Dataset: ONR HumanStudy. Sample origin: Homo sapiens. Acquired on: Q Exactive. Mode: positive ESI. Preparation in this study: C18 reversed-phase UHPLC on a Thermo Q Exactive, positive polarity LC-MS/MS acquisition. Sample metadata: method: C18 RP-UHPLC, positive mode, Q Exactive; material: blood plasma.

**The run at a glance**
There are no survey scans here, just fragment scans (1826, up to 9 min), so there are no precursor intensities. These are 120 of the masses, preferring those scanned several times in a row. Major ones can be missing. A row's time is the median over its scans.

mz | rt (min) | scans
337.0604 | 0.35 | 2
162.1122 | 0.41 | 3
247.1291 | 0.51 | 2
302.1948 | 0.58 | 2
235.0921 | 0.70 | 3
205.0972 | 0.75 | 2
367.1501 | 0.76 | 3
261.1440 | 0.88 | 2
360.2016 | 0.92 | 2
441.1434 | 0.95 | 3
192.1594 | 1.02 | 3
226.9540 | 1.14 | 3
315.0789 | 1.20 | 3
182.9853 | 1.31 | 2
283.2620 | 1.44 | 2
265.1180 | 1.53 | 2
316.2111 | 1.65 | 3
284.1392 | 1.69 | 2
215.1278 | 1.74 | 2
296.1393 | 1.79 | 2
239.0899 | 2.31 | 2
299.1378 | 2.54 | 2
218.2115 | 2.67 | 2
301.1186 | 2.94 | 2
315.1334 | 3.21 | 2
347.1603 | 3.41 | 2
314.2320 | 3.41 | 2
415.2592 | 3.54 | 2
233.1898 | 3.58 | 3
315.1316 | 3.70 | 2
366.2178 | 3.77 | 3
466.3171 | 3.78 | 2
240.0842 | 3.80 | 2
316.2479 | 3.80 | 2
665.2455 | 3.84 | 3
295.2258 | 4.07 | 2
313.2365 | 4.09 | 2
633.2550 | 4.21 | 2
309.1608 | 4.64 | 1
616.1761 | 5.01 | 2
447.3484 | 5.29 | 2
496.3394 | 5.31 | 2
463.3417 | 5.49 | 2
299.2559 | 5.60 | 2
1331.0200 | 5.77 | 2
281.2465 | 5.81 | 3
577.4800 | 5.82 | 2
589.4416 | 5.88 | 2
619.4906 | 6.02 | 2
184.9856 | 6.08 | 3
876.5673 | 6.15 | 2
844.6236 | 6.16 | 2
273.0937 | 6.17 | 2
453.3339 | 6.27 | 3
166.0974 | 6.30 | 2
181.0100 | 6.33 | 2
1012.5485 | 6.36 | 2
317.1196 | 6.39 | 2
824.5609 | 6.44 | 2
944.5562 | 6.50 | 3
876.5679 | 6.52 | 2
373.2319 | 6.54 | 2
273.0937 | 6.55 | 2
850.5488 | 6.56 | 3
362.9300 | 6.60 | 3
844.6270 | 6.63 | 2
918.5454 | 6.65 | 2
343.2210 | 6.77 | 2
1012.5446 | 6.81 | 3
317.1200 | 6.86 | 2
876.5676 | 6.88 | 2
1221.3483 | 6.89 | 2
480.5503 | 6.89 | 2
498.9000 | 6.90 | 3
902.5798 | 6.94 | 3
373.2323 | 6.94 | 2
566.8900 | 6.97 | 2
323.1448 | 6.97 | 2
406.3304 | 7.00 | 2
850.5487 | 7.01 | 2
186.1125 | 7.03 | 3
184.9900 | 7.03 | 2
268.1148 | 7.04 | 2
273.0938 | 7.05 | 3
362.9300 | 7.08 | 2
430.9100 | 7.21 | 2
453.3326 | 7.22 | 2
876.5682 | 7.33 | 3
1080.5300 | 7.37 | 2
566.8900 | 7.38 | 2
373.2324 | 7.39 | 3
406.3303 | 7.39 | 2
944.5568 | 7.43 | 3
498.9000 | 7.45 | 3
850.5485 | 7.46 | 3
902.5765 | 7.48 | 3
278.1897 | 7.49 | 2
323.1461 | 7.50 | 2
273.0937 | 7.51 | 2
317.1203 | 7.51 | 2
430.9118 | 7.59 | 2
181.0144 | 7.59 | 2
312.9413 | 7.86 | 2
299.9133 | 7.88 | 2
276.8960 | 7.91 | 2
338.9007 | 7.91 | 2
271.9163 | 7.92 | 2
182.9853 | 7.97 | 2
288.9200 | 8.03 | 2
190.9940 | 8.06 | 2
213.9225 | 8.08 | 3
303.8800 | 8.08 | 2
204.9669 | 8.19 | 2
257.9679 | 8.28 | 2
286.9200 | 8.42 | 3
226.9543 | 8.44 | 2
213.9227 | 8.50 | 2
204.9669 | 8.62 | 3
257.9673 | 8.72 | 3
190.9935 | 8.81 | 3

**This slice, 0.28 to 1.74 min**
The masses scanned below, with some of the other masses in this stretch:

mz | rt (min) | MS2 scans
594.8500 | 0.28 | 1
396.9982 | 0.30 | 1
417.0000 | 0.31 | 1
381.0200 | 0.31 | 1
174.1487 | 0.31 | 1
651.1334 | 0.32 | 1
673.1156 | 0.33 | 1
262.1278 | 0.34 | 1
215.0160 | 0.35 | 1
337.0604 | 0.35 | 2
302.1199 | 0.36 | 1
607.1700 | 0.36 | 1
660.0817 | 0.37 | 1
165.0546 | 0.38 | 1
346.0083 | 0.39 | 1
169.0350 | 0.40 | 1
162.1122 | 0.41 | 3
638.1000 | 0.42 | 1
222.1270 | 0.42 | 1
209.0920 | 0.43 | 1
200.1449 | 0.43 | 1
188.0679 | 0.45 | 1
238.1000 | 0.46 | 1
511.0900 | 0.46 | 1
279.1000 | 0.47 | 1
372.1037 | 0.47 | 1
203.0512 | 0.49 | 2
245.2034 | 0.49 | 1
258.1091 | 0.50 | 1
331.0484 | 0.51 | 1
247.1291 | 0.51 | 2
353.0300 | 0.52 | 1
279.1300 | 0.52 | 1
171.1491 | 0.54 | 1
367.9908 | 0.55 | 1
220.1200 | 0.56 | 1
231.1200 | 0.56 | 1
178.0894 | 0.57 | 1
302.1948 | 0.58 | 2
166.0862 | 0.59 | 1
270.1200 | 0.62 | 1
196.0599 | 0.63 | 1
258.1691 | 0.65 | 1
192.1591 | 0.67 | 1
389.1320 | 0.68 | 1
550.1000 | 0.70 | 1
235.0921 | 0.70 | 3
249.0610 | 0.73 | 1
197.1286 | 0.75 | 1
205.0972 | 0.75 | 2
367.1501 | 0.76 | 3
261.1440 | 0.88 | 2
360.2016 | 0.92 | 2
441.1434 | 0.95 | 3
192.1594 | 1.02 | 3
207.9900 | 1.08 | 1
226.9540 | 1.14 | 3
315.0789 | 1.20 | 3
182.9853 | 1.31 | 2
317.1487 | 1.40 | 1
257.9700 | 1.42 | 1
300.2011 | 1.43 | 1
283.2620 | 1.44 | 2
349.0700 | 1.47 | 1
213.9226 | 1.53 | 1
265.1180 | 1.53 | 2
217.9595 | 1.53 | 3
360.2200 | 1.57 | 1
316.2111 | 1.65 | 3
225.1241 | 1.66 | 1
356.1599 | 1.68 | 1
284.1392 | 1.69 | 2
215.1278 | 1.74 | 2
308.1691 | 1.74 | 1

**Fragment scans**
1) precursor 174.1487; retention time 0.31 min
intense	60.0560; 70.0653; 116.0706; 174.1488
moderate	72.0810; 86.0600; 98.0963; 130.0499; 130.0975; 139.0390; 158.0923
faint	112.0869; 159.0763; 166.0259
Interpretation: Composition C9H20NO2+; not identified further. May be an in-source fragment. Estimated probability 0.99.

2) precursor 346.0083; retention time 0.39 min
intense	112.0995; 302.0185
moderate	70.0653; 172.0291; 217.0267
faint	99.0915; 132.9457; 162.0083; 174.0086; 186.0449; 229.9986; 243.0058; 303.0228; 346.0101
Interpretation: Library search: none. Tentative formulas, best first: C12H13ClN3O3S2+ 0.10. Losses from the precursor: CO2 to 302.0185. By mass alone: 99.0915 C5H11N2+, 70.0653 C4H8N+. Possible markers: 70.0653 (proline immonium).

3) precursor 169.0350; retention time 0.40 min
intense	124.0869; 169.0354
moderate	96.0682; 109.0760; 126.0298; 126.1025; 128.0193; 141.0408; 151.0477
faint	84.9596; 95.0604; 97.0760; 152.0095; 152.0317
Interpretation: Composition C5H5N4O3+; not identified further.

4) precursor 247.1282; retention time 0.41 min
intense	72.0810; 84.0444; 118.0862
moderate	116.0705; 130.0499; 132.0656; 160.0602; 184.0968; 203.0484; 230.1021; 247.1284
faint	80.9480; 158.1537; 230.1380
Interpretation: [M+H]+ of C10H18N2O5; best candidate, uncertain: gamma-glutamylvaline, CC(C)C(NC(=O)CCC(N)C(=O)O)C(=O)O. Estimated probability 0.67. Class: Carboxylic acids and derivatives.
Chance of each structure for C10H18N2O5 [M+H]+: gamma-glutamylvaline, CC(C)C(NC(=O)CCC(N)C(=O)O)C(=O)O (0.67); 2-amino-5-[[(1S)-1-carboxybutyl]amino]-5-oxopentanoic acid, CCCC(NC(=O)CCC(N)C(=O)O)C(=O)O (0.04); something else (0.29)

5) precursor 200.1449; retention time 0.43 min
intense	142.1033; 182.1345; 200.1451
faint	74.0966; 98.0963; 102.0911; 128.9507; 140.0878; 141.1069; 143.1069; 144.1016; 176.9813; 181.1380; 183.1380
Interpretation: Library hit: Triisopropanolamine borate; C9H18BNO3; [M+H]+; CC1CN2CC(C)OB(O1)OC(C)C2.

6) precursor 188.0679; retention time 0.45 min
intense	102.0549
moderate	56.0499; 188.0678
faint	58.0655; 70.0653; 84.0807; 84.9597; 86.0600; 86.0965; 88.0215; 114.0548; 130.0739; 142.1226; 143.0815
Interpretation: [M+Na]+ of C9H11NO2, probably Phenylalanine, NC(Cc1ccccc1)C(=O)O. Another ion of the same compound would help confirm this. Estimated probability 0.75.

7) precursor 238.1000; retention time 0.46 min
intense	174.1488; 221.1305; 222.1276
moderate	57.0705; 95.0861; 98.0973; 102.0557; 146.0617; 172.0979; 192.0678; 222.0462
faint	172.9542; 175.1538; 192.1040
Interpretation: Elutes with scan 5, and together they fit one molecule, C9H18BNO3, as [M+H]+ there and [M+K]+ here. Without that clue: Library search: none. No confident formula. By mass alone: 98.0973 C6H12N+, 95.0861 C7H11+, 57.0705 C4H9+.

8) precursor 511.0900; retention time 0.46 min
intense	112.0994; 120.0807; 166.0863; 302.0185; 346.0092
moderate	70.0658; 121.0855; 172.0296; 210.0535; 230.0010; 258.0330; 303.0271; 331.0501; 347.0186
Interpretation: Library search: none. No confident formula. By mass alone: 120.0807 C8H10N+, 70.0658 C4H8N+. Possible markers: 120.0807 (phenylalanine immonium).

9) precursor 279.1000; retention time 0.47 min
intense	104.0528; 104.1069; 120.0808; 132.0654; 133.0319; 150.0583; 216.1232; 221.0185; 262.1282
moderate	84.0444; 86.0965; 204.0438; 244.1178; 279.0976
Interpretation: Composition C10H19N2O5S+; not identified further. Estimated probability 1.00. Class: Carboxylic acids and derivatives.

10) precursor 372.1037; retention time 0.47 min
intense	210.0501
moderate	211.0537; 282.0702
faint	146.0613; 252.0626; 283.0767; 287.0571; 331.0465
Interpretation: Ion formula probably C17H19NNaO7+. Another ion of the same compound would help confirm this. Estimated probability 0.55.

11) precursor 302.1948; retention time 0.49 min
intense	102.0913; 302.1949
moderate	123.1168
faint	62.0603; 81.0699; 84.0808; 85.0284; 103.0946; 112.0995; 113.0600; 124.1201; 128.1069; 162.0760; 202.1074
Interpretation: [M+H]+ of C15H27NO5; best candidate, uncertain: CC1(C)CC(OC(=O)CCC(=O)O)CC(C)(C)N1CCO. Estimated probability 0.64.
Chance of each structure for C15H27NO5 [M+H]+: CC1(C)CC(OC(=O)CCC(=O)O)CC(C)(C)N1CCO (0.64); CC1(C)CC(O)CC(C)(C)N1CCOC(=O)CCC(=O)O (0.05); CCON1C(C)(C)CC(OC(=O)CCC(=O)O)CC1(C)C (0.04); CC(O)N1C(C)(C)CC(OC(=O)CCC(=O)O)CC1(C)C (0.03); something else (0.24)

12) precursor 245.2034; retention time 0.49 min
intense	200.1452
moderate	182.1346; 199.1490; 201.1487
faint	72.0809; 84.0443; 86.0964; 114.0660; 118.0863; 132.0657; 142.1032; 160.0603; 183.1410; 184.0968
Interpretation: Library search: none. No confident formula. Losses from the precursor: C2H7N to 200.1452. By mass alone: 72.0809 C4H10N+.

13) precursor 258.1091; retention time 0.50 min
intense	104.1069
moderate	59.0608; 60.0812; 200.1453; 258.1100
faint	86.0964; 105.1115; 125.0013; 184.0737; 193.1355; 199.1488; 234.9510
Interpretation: Composition C8H21NO6P+; not identified further. A better scan would help confirm this. Estimated probability 0.95.

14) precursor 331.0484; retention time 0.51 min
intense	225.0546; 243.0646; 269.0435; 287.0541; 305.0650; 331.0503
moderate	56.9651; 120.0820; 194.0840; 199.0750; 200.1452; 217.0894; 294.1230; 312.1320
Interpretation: Reads as metal adduct ion. Estimated probability 0.50.

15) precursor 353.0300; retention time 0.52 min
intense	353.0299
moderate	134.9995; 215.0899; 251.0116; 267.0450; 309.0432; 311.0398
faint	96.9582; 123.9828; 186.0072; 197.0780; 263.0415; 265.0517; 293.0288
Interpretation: Reads as metal adduct ion. Estimated probability 0.51.

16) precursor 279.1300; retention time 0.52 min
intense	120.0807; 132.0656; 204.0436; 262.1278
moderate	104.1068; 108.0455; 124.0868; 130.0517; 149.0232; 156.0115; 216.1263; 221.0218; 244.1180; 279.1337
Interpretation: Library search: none. Tentative formulas, best first: C9H19N4O6+ 0.11. By mass alone: 132.0656 C5H10NO3+, 120.0807 C8H10N+, 104.1068 C5H14NO+. Possible markers: 120.0807 (phenylalanine immonium), 104.1068 (choline).

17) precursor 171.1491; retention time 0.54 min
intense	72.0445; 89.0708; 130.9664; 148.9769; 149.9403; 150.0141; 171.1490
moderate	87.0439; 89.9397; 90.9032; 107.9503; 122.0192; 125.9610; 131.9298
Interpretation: Ion formula probably C9H19N2O+. Some main peaks are unassigned, so the spectrum may be mixed.

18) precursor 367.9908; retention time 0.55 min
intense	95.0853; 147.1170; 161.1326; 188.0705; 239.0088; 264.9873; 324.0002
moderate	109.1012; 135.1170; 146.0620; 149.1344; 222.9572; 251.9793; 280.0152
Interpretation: Reads as metal adduct ion. A better scan would help confirm this. Estimated probability 0.75.

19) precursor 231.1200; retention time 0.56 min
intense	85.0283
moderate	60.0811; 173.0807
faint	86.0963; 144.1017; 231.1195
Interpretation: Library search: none. No confident formula. By mass alone: 60.0811 C3H10N+.

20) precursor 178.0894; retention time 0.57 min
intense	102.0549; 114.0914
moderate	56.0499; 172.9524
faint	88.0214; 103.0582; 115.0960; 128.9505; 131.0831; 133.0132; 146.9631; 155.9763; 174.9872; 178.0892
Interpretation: Ion formula probably C7H16NO2S+. Estimated probability 0.69.
Chance of each structure: Methionine ethyl ester, CCOC(=O)C(N)CCSC as [M+H]+ (0.15); [(3S)-3-amino-3-carboxypropyl]-ethyl-methylsulfanium, CC[S+](C)CCC(N)C(=O)O as [M+H]+ (0.06); something else (0.79)

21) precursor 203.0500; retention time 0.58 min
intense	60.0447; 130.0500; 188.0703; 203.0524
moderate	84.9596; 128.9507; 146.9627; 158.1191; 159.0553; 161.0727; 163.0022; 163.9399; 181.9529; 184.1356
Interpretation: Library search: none. No confident formula. By mass alone: 130.0500 C5H8NO3+, 60.0447 C2H6NO+.

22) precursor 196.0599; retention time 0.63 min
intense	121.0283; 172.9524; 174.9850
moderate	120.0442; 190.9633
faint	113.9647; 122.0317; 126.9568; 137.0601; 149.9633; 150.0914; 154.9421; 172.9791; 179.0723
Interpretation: C9H10NO4+; most likely C9H9NO4 as [M+H]+. No structure assigned. Estimated probability 0.99.
Chance of each structure for C9H9NO4 [M+H]+: Salicyluric acid, O=C(O)CNC(=O)c1ccccc1O (0.23); 4-Hydroxyhippuric acid, O=C(O)CNC(=O)c1ccc(O)cc1 (0.05); m-Hydroxyhippuric acid, O=C(O)CNC(=O)c1cccc(O)c1 (0.04); something else (0.68)

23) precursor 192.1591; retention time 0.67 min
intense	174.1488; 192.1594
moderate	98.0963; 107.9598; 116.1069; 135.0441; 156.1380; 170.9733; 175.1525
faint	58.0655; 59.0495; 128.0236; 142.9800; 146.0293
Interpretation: C9H22NO3+; most likely C9H21NO3 as [M+H]+. No structure assigned. Estimated probability 0.95.
Chance of each structure for C9H21NO3 [M+H]+: Triisopropanolamine, CC(O)CN(CC(C)O)CC(C)O (0.40); 1-[2-hydroxypropan-2-yl(1-hydroxypropyl)amino]propan-1-ol, CCC(O)N(C(O)CC)C(C)(C)O (0.05); something else (0.55)

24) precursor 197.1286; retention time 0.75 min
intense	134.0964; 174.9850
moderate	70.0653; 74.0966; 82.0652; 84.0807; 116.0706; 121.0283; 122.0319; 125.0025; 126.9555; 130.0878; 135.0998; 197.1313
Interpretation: C10H17N2O2+; most likely C10H16N2O2 as [M+H]+. No structure assigned. Estimated probability 0.91. Class: Carboxylic acids and derivatives. A better scan would help confirm this.

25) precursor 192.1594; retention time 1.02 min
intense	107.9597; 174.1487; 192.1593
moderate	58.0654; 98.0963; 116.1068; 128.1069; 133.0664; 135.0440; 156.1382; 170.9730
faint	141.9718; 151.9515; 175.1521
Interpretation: C9H22NO3+; most likely C9H21NO3 as [M+H]+. No structure assigned. Estimated probability 0.98. Class: Organonitrogen compounds.
Chance of each structure for C9H21NO3 [M+H]+: Triisopropanolamine, CC(O)CN(CC(C)O)CC(C)O (0.37); 1-[2-hydroxypropan-2-yl(1-hydroxypropyl)amino]propan-1-ol, CCC(O)N(C(O)CC)C(C)(C)O (0.08); something else (0.55)

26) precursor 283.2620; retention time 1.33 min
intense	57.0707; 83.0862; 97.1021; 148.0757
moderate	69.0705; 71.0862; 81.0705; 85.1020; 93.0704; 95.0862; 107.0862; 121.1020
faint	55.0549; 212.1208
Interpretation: Composition C18H35O2+; not identified further. Estimated probability 0.99.

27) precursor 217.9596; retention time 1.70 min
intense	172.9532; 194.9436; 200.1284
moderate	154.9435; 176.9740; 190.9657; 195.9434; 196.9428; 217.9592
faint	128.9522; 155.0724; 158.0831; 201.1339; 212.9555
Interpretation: Reads as inorganic or metal-containing ion. Estimated probability 0.80.

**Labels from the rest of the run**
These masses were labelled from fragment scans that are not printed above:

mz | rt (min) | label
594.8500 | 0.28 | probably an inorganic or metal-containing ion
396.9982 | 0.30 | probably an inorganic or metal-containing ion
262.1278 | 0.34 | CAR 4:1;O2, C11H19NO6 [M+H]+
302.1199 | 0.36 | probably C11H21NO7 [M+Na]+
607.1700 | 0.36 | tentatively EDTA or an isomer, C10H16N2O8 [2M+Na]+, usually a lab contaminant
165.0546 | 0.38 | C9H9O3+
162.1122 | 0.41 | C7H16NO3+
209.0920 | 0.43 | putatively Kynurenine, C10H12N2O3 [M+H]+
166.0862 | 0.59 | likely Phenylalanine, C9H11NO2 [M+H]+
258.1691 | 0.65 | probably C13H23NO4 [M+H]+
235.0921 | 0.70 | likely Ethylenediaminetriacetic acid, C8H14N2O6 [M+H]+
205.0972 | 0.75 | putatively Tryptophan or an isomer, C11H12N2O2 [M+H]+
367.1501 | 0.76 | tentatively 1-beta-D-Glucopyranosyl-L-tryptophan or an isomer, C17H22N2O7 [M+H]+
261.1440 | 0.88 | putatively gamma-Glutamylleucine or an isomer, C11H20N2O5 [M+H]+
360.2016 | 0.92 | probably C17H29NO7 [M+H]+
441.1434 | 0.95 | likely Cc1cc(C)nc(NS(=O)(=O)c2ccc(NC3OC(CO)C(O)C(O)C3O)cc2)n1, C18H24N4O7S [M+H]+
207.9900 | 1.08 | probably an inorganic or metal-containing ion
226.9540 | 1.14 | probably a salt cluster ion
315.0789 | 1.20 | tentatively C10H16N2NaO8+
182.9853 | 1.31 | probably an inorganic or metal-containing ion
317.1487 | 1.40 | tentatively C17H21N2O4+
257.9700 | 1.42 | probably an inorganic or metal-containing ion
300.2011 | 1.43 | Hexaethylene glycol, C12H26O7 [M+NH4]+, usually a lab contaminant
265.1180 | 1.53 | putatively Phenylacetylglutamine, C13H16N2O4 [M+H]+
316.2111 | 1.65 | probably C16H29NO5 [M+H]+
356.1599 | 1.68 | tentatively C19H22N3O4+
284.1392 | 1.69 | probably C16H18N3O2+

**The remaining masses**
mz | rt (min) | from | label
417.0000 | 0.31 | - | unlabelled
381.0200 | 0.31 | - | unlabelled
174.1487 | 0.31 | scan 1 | C9H20NO2+
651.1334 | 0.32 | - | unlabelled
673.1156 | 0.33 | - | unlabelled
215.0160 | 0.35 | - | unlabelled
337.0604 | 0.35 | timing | probably [M+2Na-H]+ of the molecule that gives 607.1700 (tentatively EDTA or an isomer), usually a lab contaminant
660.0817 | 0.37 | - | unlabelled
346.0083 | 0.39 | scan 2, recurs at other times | unlabelled (perhaps background, or a peak's tail)
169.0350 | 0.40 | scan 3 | probably C5H5N4O3+
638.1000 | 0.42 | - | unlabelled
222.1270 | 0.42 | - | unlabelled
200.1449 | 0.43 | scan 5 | putatively Triisopropanolamine borate, C9H18BNO3 [M+H]+, usually a lab contaminant
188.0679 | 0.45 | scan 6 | likely Phenylalanine, C9H11NO2 [M+Na]+
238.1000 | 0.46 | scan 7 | unlabelled
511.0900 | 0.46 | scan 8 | unlabelled
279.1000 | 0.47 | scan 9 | C10H19N2O5S+
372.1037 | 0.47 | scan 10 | tentatively C17H19NNaO7+
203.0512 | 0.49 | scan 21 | unlabelled
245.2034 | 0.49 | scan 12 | unlabelled
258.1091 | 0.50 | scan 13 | probably C8H21NO6P+
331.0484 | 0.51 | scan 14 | probably a metal adduct ion
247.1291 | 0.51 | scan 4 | tentatively gamma-glutamylvaline, C10H18N2O5 [M+H]+
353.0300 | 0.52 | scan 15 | probably a metal adduct ion
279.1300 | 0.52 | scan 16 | unlabelled
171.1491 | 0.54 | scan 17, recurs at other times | tentatively C9H19N2O+ (the spectrum may be mixed) (perhaps background, or a peak's tail)
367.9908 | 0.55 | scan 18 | probably a metal adduct ion
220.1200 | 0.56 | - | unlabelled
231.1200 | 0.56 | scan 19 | unlabelled
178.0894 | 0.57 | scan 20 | tentatively C7H16NO2S+
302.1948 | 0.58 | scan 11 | tentatively CC1(C)CC(OC(=O)CCC(=O)O)CC(C)(C)N1CCO, C15H27NO5 [M+H]+, usually a lab contaminant
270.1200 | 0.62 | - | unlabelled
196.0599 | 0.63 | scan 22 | probably C9H9NO4 [M+H]+
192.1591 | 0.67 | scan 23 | probably C9H21NO3 [M+H]+
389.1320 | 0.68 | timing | probably [M+Na]+ of the molecule that gives 367.1501 (tentatively 1-beta-D-Glucopyranosyl-L-tryptophan or an isomer)
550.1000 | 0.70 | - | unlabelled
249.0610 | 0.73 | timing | probably [M+2Na-H]+ of the molecule that gives 205.0972 (putatively Tryptophan or an isomer)
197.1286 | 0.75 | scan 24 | probably C10H16N2O2 [M+H]+
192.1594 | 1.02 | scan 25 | probably C9H21NO3 [M+H]+
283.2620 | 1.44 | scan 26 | C18H35O2+
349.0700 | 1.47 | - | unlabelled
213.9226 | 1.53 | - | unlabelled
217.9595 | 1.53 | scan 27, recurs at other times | probably an inorganic or metal-containing ion (perhaps background, or a peak's tail)
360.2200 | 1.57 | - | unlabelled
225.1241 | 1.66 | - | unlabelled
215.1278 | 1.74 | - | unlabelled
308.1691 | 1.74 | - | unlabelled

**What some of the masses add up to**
- At 0.36 min, 2 masses probably come from one molecule, tentatively EDTA or an isomer (C10H16N2O8), usually a lab contaminant: 607.1700 [2M+Na]+ and 337.0604 [M+2Na-H]+.
- At 0.75 min, 2 masses probably come from one molecule, putatively Tryptophan or an isomer (C11H12N2O2): 205.0972 [M+H]+ and 249.0610 [M+2Na-H]+.
- At 0.76 min, 2 masses probably come from one molecule, tentatively 1-beta-D-Glucopyranosyl-L-tryptophan or an isomer (C17H22N2O7): 367.1501 [M+H]+ and 389.1320 [M+Na]+.